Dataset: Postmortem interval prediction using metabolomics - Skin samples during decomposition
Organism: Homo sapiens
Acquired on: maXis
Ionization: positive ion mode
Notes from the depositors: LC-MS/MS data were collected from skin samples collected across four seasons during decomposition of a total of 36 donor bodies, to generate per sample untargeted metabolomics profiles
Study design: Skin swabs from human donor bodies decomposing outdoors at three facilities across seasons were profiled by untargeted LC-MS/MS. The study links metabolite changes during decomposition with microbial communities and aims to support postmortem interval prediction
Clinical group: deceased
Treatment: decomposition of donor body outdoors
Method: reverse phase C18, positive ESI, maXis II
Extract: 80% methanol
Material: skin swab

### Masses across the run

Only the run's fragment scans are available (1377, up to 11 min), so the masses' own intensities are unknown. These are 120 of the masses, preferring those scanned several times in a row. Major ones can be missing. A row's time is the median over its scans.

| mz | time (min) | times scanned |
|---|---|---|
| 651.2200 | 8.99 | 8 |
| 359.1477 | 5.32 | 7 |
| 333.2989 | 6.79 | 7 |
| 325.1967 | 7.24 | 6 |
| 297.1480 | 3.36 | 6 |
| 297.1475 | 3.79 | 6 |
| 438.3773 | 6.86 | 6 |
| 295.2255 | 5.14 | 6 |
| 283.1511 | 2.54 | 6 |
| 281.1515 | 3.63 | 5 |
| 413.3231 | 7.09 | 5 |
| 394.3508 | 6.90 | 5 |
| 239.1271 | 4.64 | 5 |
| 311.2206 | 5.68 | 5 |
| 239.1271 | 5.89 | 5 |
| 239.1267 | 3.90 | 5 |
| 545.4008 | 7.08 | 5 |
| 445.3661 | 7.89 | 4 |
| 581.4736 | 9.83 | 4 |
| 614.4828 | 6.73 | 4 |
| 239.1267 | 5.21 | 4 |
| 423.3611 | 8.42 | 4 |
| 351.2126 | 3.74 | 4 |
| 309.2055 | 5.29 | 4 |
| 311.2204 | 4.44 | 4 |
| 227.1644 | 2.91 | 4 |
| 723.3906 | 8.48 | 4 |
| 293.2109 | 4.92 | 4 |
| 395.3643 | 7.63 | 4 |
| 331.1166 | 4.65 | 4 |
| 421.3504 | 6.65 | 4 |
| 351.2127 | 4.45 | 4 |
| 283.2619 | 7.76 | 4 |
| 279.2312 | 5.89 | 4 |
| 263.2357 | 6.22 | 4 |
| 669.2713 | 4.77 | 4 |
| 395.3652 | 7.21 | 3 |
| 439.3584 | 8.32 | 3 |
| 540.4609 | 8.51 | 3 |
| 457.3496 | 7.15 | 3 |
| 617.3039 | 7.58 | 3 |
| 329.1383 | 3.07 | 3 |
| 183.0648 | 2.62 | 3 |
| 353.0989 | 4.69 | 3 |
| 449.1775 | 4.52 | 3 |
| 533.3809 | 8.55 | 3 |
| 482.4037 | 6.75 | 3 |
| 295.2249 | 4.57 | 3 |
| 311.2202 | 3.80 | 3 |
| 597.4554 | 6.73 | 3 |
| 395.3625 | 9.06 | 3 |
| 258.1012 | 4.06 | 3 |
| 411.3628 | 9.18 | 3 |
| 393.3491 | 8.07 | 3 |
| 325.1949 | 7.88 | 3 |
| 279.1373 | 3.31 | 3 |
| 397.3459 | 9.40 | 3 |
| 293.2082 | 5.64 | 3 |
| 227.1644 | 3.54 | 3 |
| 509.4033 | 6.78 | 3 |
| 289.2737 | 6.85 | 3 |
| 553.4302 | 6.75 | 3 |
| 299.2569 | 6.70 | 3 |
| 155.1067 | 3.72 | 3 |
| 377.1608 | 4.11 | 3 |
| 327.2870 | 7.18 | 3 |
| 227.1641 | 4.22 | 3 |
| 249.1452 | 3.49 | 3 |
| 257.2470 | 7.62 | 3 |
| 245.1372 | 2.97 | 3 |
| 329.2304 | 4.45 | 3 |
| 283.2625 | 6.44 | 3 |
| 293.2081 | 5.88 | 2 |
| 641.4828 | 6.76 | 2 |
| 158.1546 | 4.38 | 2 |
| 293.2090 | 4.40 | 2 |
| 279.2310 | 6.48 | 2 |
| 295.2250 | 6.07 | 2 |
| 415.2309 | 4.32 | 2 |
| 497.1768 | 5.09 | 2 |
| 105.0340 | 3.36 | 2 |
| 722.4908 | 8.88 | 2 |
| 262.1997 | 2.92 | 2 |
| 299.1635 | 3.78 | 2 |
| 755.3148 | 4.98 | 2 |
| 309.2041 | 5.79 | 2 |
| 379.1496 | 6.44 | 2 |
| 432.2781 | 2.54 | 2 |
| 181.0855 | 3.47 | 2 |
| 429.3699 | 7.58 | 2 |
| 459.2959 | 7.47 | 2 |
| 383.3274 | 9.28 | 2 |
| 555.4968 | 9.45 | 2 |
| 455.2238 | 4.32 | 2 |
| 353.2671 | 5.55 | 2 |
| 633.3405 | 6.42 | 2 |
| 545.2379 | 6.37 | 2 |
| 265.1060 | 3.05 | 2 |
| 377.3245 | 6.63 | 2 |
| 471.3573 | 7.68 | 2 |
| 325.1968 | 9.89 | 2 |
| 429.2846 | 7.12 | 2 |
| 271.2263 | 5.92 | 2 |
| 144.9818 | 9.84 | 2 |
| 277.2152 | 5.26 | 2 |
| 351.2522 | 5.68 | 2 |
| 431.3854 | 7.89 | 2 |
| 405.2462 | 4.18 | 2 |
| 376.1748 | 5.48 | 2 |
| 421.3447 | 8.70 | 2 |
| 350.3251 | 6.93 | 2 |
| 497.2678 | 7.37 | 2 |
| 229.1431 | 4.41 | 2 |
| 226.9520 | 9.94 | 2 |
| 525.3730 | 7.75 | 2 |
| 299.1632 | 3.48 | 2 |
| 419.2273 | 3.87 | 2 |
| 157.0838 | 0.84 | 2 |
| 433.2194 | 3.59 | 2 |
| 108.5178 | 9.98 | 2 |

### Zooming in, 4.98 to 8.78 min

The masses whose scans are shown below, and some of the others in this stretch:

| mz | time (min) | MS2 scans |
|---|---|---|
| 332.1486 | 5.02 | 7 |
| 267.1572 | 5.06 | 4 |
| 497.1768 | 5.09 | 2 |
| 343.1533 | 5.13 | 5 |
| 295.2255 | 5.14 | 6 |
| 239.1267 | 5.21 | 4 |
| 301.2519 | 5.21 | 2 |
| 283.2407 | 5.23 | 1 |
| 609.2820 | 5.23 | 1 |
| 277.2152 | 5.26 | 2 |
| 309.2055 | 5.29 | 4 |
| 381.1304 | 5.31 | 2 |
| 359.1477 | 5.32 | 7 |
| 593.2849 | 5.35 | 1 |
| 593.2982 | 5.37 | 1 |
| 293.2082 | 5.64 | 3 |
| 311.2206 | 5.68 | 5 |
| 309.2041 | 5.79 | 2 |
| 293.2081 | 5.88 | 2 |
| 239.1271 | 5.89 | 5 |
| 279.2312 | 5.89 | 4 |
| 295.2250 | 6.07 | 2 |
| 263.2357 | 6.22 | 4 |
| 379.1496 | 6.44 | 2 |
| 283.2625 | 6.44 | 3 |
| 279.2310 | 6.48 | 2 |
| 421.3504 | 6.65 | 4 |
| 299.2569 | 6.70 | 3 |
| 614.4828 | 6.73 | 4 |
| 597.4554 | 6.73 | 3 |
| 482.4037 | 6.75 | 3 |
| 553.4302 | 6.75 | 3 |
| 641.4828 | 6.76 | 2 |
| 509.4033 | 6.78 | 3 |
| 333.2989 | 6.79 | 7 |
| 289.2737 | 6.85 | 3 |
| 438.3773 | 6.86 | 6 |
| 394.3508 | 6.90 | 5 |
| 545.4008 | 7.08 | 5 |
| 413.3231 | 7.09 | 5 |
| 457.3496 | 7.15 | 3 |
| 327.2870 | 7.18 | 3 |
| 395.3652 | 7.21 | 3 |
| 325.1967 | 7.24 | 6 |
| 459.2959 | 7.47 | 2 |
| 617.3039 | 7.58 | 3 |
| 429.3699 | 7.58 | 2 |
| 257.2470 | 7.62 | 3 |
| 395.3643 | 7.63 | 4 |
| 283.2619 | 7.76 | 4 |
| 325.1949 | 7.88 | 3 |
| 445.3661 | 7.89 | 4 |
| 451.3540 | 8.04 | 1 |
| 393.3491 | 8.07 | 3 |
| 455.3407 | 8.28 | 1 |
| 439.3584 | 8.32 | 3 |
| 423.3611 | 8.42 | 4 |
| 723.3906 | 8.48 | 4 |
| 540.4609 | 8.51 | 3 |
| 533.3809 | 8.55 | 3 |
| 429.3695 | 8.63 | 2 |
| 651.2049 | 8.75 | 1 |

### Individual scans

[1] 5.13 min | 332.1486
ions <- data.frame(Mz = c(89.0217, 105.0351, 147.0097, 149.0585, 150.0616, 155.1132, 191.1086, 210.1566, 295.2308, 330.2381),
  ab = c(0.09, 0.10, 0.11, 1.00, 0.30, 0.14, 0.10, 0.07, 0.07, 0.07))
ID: Best ion formula, uncertain: C18H22NO5+. (p = 0.60).
Peaks:
  191.1086 = C12H15O2+
  149.0585 = C9H9O2+
  105.0351 = C7H5O+
  89.0217 = C3H5O3+

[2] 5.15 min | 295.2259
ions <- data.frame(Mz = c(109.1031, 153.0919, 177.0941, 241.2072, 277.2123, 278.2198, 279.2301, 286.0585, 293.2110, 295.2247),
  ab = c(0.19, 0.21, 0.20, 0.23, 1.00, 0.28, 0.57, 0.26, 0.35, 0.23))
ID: Best ion formula, uncertain: C18H31O3+. Much of the strong signal is not assigned to this ion.

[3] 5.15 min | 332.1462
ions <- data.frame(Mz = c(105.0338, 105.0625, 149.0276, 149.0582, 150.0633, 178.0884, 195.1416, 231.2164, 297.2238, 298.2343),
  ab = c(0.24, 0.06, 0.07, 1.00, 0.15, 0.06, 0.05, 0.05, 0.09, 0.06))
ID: Ion formula C18H22NO5+; adduct and structure open. This scan alone may not settle the call. (p = 0.96).
Peaks:
  149.0582 = C9H9O2+
  105.0338 = C7H5O+

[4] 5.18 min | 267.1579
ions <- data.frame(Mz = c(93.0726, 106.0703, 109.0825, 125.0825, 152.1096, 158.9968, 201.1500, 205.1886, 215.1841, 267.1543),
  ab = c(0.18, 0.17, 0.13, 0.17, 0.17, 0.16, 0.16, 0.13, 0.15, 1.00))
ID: No confident formula. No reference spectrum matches.

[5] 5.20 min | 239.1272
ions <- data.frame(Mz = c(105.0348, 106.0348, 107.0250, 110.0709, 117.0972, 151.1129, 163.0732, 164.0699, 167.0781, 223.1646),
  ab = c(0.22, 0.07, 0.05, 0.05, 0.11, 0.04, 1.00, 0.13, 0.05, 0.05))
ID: Ion formula C13H19O4+; adduct and structure open. This scan alone may not settle the call. Much of the strong signal is not assigned to this ion.

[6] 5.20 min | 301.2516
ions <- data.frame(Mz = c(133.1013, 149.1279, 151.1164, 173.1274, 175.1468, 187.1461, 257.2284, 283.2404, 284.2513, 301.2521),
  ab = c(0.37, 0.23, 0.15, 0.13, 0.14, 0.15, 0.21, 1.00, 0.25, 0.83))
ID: Ion formula C21H33O+; adduct and structure open. (p = 0.97).
Peaks:
  301.2521 = C21H33O+ (precursor)
  283.2404 = C21H31+ (H2O lost)
  257.2284 = C19H29+ (C2H4O lost)
  175.1468 = C13H19+
  133.1013 = C10H13+
Ranked candidates:
  CCC1CC2C3CCC(=O)C3(C)CCC2C2(C)CCCC=C12 as [M+H]+ (19%)
  C=CC1CCC2C3CC=C4CC(O)CCC4(C)C3CCC12C as [M+H]+ (7%)
  CCC1CCCC2(C)C1=CCC1C3CCC(=O)C3(C)CCC12 as [M+H]+ (7%)
  CC1(C)CCCC2(C)C1=CCC1C3CCC(=O)C3(C)CCC12 as [M+H]+ (5%)
  3alpha-hydroxy-5alpha-pregnan-20-one, CC(=O)C1CCC2C3CCC4CC(O)CCC4(C)C3CCC12C as [M+H-H2O]+ (4%)
  other (58%)

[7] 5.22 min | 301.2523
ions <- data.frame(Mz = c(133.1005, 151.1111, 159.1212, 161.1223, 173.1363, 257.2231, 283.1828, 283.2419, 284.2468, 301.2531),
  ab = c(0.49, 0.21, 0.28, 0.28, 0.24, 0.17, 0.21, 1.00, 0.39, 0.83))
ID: Ion formula C21H33O+; adduct and structure open. Much of the strong signal is not assigned to this ion.

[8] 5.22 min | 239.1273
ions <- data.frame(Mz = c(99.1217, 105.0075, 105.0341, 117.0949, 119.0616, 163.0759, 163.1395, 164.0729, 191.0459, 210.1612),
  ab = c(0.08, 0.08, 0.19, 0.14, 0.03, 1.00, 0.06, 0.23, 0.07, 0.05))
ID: Likely formula C13H18O4 ([M+H]+, ion C13H19O4+). This scan alone may not settle the call. (p = 0.84).
Peaks:
  163.0759 = C10H11O2+ (C3H8O2 lost)
  105.0341 = C7H5O+
Ranked candidates for C13H18O4 [M+H]+:
  1-(2-hydroxypropoxy)propan-2-yl benzoate, CC(O)COCC(C)OC(=O)c1ccccc1 (29%)
  1-(1-hydroxypropan-2-yloxy)propan-2-yl benzoate, CC(CO)OCC(C)OC(=O)c1ccccc1 (6%)
  other (65%)

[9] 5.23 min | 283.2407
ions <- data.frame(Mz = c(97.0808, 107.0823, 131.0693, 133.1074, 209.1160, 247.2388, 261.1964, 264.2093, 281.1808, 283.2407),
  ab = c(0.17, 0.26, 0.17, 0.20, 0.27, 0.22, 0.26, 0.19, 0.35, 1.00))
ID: Ion formula C21H31+; adduct and structure open. This ion alone may not settle the call. Much of the strong signal is not assigned to this ion.

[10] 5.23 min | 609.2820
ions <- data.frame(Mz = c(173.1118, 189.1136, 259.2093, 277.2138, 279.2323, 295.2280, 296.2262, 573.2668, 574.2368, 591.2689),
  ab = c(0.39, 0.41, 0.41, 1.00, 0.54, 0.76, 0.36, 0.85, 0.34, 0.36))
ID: Neutral losses: H2O to 591.2689, 2 H2O to 573.2668. Tentative formulas, best first: C30H45N2O9S+, score 0.25. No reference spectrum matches.

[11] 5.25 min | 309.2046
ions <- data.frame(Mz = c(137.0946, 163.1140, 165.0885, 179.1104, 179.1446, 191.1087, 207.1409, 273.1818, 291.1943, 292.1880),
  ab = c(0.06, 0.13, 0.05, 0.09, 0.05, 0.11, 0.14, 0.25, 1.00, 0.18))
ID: Likely formula C18H28O4 ([M+H]+, ion C18H29O4+). This scan alone may not settle the call. (p = 0.73).
Peaks:
  291.1943 = C18H27O3+ (H2O lost)
  191.1087 = C12H15O2+
  179.1446 = C12H19O+
  137.0946 = C9H13O+

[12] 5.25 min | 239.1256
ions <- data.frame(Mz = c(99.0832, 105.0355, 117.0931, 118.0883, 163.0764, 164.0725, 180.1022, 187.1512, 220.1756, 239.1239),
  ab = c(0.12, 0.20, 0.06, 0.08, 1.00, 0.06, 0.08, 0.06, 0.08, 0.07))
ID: Likely formula C13H18O4 ([M+H]+, ion C13H19O4+). This scan alone may not settle the call. (p = 0.93).
Peaks:
  163.0764 = C10H11O2+ (C3H8O2 lost)

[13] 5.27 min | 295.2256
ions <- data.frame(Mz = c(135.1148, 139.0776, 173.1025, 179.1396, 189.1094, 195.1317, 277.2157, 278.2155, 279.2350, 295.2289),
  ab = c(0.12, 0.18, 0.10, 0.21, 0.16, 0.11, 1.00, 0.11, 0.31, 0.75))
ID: Best ion formula, uncertain: C18H31O3+.

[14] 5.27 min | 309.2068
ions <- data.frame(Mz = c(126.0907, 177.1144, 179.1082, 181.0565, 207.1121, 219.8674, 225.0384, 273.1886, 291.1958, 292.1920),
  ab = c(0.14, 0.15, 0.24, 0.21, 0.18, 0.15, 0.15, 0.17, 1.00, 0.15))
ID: Best ion formula, uncertain: C18H29O4+.

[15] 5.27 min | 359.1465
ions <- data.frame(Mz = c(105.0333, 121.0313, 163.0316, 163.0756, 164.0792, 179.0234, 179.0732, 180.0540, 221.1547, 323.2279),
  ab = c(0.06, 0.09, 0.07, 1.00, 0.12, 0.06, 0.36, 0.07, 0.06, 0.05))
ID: Likely formula C20H22O6 ([M+H]+, ion C20H23O6+). This scan alone may not settle the call. (p = 0.81).
Peaks:
  163.0756 = C10H11O2+
  105.0333 = C7H5O+

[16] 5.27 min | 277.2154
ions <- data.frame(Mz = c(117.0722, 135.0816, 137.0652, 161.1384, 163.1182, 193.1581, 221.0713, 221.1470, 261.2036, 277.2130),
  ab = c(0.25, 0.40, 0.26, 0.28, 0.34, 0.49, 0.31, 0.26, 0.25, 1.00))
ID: Best ion formula, uncertain: C18H29O2+. This scan alone may not settle the call. Much of the strong signal is not assigned to this ion.

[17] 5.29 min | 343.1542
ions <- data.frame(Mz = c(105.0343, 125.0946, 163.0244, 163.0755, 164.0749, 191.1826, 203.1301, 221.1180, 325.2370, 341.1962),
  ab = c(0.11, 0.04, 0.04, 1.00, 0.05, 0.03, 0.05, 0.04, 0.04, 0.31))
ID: Likely Di(propylene glycol) dibenzoate, CC(COCC(C)OC(=O)c1ccccc1)OC(=O)c1ccccc1 (C20H22O5, [M+H]+). (p = 0.79).
Peaks:
  163.0755 = C10H11O2+
  105.0343 = C7H5O+ benzoyl
Ranked candidates for C20H22O5 [M+H]+:
  Di(propylene glycol) dibenzoate, CC(COCC(C)OC(=O)c1ccccc1)OC(=O)c1ccccc1 (79%)
  2-(2-benzoyloxypropoxy)propyl benzoate, CC(COC(=O)c1ccccc1)OCC(C)OC(=O)c1ccccc1 (11%)
  other (10%)

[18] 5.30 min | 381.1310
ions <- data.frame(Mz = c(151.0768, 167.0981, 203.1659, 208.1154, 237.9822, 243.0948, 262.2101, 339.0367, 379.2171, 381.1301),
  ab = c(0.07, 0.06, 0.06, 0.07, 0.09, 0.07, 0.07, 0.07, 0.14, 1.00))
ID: Elutes with scan 15, and together they fit one molecule, C20H22O6, as [M+H]+ there and [M+Na]+ here. The ion is then C20H22NaO6+.

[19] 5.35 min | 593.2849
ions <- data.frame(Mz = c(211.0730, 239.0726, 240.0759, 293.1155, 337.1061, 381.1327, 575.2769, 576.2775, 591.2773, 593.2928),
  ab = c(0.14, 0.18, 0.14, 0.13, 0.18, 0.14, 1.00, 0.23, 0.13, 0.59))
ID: Neutral losses: H2O to 575.2769. Tentative formulas, best first: C33H41N2O8+, score 0.30; C30H45N2O8S+, score 0.22. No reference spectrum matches.

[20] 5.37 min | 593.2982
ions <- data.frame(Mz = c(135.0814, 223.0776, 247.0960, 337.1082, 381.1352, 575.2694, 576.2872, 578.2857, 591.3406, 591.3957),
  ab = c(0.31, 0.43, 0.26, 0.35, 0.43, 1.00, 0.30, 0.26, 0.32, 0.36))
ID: No confident formula. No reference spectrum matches.

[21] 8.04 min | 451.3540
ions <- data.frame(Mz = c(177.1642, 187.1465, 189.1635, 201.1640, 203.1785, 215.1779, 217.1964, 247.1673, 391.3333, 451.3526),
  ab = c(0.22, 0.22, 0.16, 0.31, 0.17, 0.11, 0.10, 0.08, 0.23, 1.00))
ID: Ion formula C31H47O2+; adduct and structure open. (p = 0.95).
Peaks:
  451.3526 = C31H47O2+ (precursor)
  391.3333 = C29H43+ (C2H4O2 lost)
  247.1673 = C16H23O2+
  217.1964 = C16H25+
  215.1779 = C16H23+
  203.1785 = C15H23+
  201.1640 = C15H21+
  189.1635 = C14H21+
  187.1465 = C14H19+
  177.1642 = C13H21+
Ranked candidates for C31H48O3 [M+H-H2O]+:
  methyl betulonate, C=C(C)C1CCC2(C(=O)OC)CCC3(C)C(CCC4C5(C)CCC(=O)C(C)(C)C5CCC43C)C12 (13%)
  COC(=O)C12CCC(C)(C)CC1C1=CCC3C4(C)CC=CC(C)(C)C4CCC3(C)C1(C)CC2O (3%)
  other (84%)

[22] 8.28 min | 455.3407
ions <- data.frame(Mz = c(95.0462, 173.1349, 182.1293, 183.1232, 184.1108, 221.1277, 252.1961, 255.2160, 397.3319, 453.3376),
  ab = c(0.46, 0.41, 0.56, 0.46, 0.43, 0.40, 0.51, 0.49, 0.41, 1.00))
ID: No confident formula. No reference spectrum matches.

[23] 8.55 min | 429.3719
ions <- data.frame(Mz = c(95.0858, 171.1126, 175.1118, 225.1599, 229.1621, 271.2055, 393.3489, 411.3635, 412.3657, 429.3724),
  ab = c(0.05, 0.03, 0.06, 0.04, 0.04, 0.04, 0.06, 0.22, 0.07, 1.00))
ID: Ion formula C29H49O2+; adduct and structure open. (p = 0.98).
Peaks:
  429.3724 = C29H49O2+ (precursor)
  411.3635 = C29H47O+ (H2O lost)
  393.3489 = C29H45+ (2 H2O lost)
  271.2055 = C19H27O+
  175.1118 = C12H15O+
  95.0858 = C7H11+

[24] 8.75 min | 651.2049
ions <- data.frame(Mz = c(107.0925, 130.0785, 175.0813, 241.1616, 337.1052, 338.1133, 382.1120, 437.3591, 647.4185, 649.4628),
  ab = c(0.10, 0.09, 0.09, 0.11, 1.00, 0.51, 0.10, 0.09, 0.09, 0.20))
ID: No confident formula. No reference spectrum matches.

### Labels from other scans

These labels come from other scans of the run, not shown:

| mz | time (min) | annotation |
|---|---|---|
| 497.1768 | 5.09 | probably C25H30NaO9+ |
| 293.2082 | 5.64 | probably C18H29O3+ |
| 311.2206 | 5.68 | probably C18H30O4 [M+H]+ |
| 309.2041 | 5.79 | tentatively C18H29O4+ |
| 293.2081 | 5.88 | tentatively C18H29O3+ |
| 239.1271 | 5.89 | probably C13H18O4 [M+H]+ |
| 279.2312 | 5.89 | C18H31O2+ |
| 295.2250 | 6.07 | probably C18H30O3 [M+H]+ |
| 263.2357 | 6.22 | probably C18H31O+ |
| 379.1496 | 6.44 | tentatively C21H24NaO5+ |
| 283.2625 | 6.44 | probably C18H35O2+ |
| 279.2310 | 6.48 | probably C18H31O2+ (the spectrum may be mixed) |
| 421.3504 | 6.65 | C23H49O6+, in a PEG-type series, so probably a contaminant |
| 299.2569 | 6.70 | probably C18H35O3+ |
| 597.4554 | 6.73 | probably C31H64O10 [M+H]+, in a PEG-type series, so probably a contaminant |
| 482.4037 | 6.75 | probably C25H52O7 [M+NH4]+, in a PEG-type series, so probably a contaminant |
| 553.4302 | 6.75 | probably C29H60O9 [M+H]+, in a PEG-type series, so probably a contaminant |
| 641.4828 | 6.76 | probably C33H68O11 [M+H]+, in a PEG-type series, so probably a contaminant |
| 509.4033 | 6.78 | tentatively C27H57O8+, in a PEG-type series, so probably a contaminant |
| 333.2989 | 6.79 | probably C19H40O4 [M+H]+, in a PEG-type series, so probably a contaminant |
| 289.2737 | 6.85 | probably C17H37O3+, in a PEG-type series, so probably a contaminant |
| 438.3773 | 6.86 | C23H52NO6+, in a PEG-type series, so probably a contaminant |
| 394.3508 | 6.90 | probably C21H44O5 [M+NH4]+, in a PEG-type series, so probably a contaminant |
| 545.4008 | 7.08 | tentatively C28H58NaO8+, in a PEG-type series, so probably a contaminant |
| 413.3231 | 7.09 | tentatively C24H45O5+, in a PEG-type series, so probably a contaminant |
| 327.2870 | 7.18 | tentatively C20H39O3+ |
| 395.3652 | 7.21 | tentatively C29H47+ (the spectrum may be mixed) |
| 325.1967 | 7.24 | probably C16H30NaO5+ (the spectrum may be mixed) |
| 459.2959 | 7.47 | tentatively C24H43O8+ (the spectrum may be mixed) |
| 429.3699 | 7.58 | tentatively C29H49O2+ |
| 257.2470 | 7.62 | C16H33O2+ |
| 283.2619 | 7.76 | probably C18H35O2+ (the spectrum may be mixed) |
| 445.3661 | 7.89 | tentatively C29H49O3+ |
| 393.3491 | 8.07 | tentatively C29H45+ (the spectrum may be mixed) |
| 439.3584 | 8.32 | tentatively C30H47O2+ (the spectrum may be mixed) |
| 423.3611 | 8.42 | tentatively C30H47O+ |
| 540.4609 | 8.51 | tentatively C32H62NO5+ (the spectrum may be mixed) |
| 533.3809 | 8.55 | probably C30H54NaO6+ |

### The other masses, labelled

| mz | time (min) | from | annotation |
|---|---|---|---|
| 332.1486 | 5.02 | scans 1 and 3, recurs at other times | tentatively C18H22NO5+ (perhaps background, or a peak's tail) |
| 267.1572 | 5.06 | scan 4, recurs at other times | unknown (perhaps background, or a peak's tail) |
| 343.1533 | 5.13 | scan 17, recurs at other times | likely Di(propylene glycol) dibenzoate, C20H22O5 [M+H]+, usually a lab contaminant (perhaps background, or a peak's tail) |
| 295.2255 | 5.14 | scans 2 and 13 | tentatively C18H31O3+ (the spectrum may be mixed) |
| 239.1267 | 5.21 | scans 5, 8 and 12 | probably C13H18O4 [M+H]+ |
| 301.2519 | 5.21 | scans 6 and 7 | C21H33O+ |
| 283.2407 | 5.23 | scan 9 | probably C21H31+ (the spectrum may be mixed) |
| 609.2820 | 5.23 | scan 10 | unknown |
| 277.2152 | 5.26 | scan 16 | tentatively C18H29O2+ (the spectrum may be mixed) |
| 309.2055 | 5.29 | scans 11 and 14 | probably C18H28O4 [M+H]+ |
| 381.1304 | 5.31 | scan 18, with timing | probably [M+Na]+ of the molecule that gives 359.1477 (C20H22O6) |
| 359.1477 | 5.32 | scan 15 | probably C20H22O6 [M+H]+ |
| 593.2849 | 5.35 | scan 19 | unknown |
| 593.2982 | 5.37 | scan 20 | unknown |
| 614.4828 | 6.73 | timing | probably [M+NH4]+ of the molecule that gives 597.4554 (C31H64O10), in a PEG-type series, so probably a contaminant |
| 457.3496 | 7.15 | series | probably an ethoxylated polymer, in a series with steps of C2H4O |
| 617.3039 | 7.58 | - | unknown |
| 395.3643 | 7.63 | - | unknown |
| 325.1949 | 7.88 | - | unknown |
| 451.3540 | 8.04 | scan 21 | C31H47O2+ |
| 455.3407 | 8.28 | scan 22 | unknown |
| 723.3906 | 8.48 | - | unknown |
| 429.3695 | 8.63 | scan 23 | C29H49O2+ |
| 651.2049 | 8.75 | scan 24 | unknown |

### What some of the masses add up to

- At 5.32 min, 2 masses probably come from one molecule, C20H22O6: 359.1477 [M+H]+ and 381.1304 [M+Na]+.
- At 6.73 min, 2 masses probably come from one molecule, C31H64O10, in a PEG-type series, so probably a contaminant: 597.4554 [M+H]+ and 614.4828 [M+NH4]+.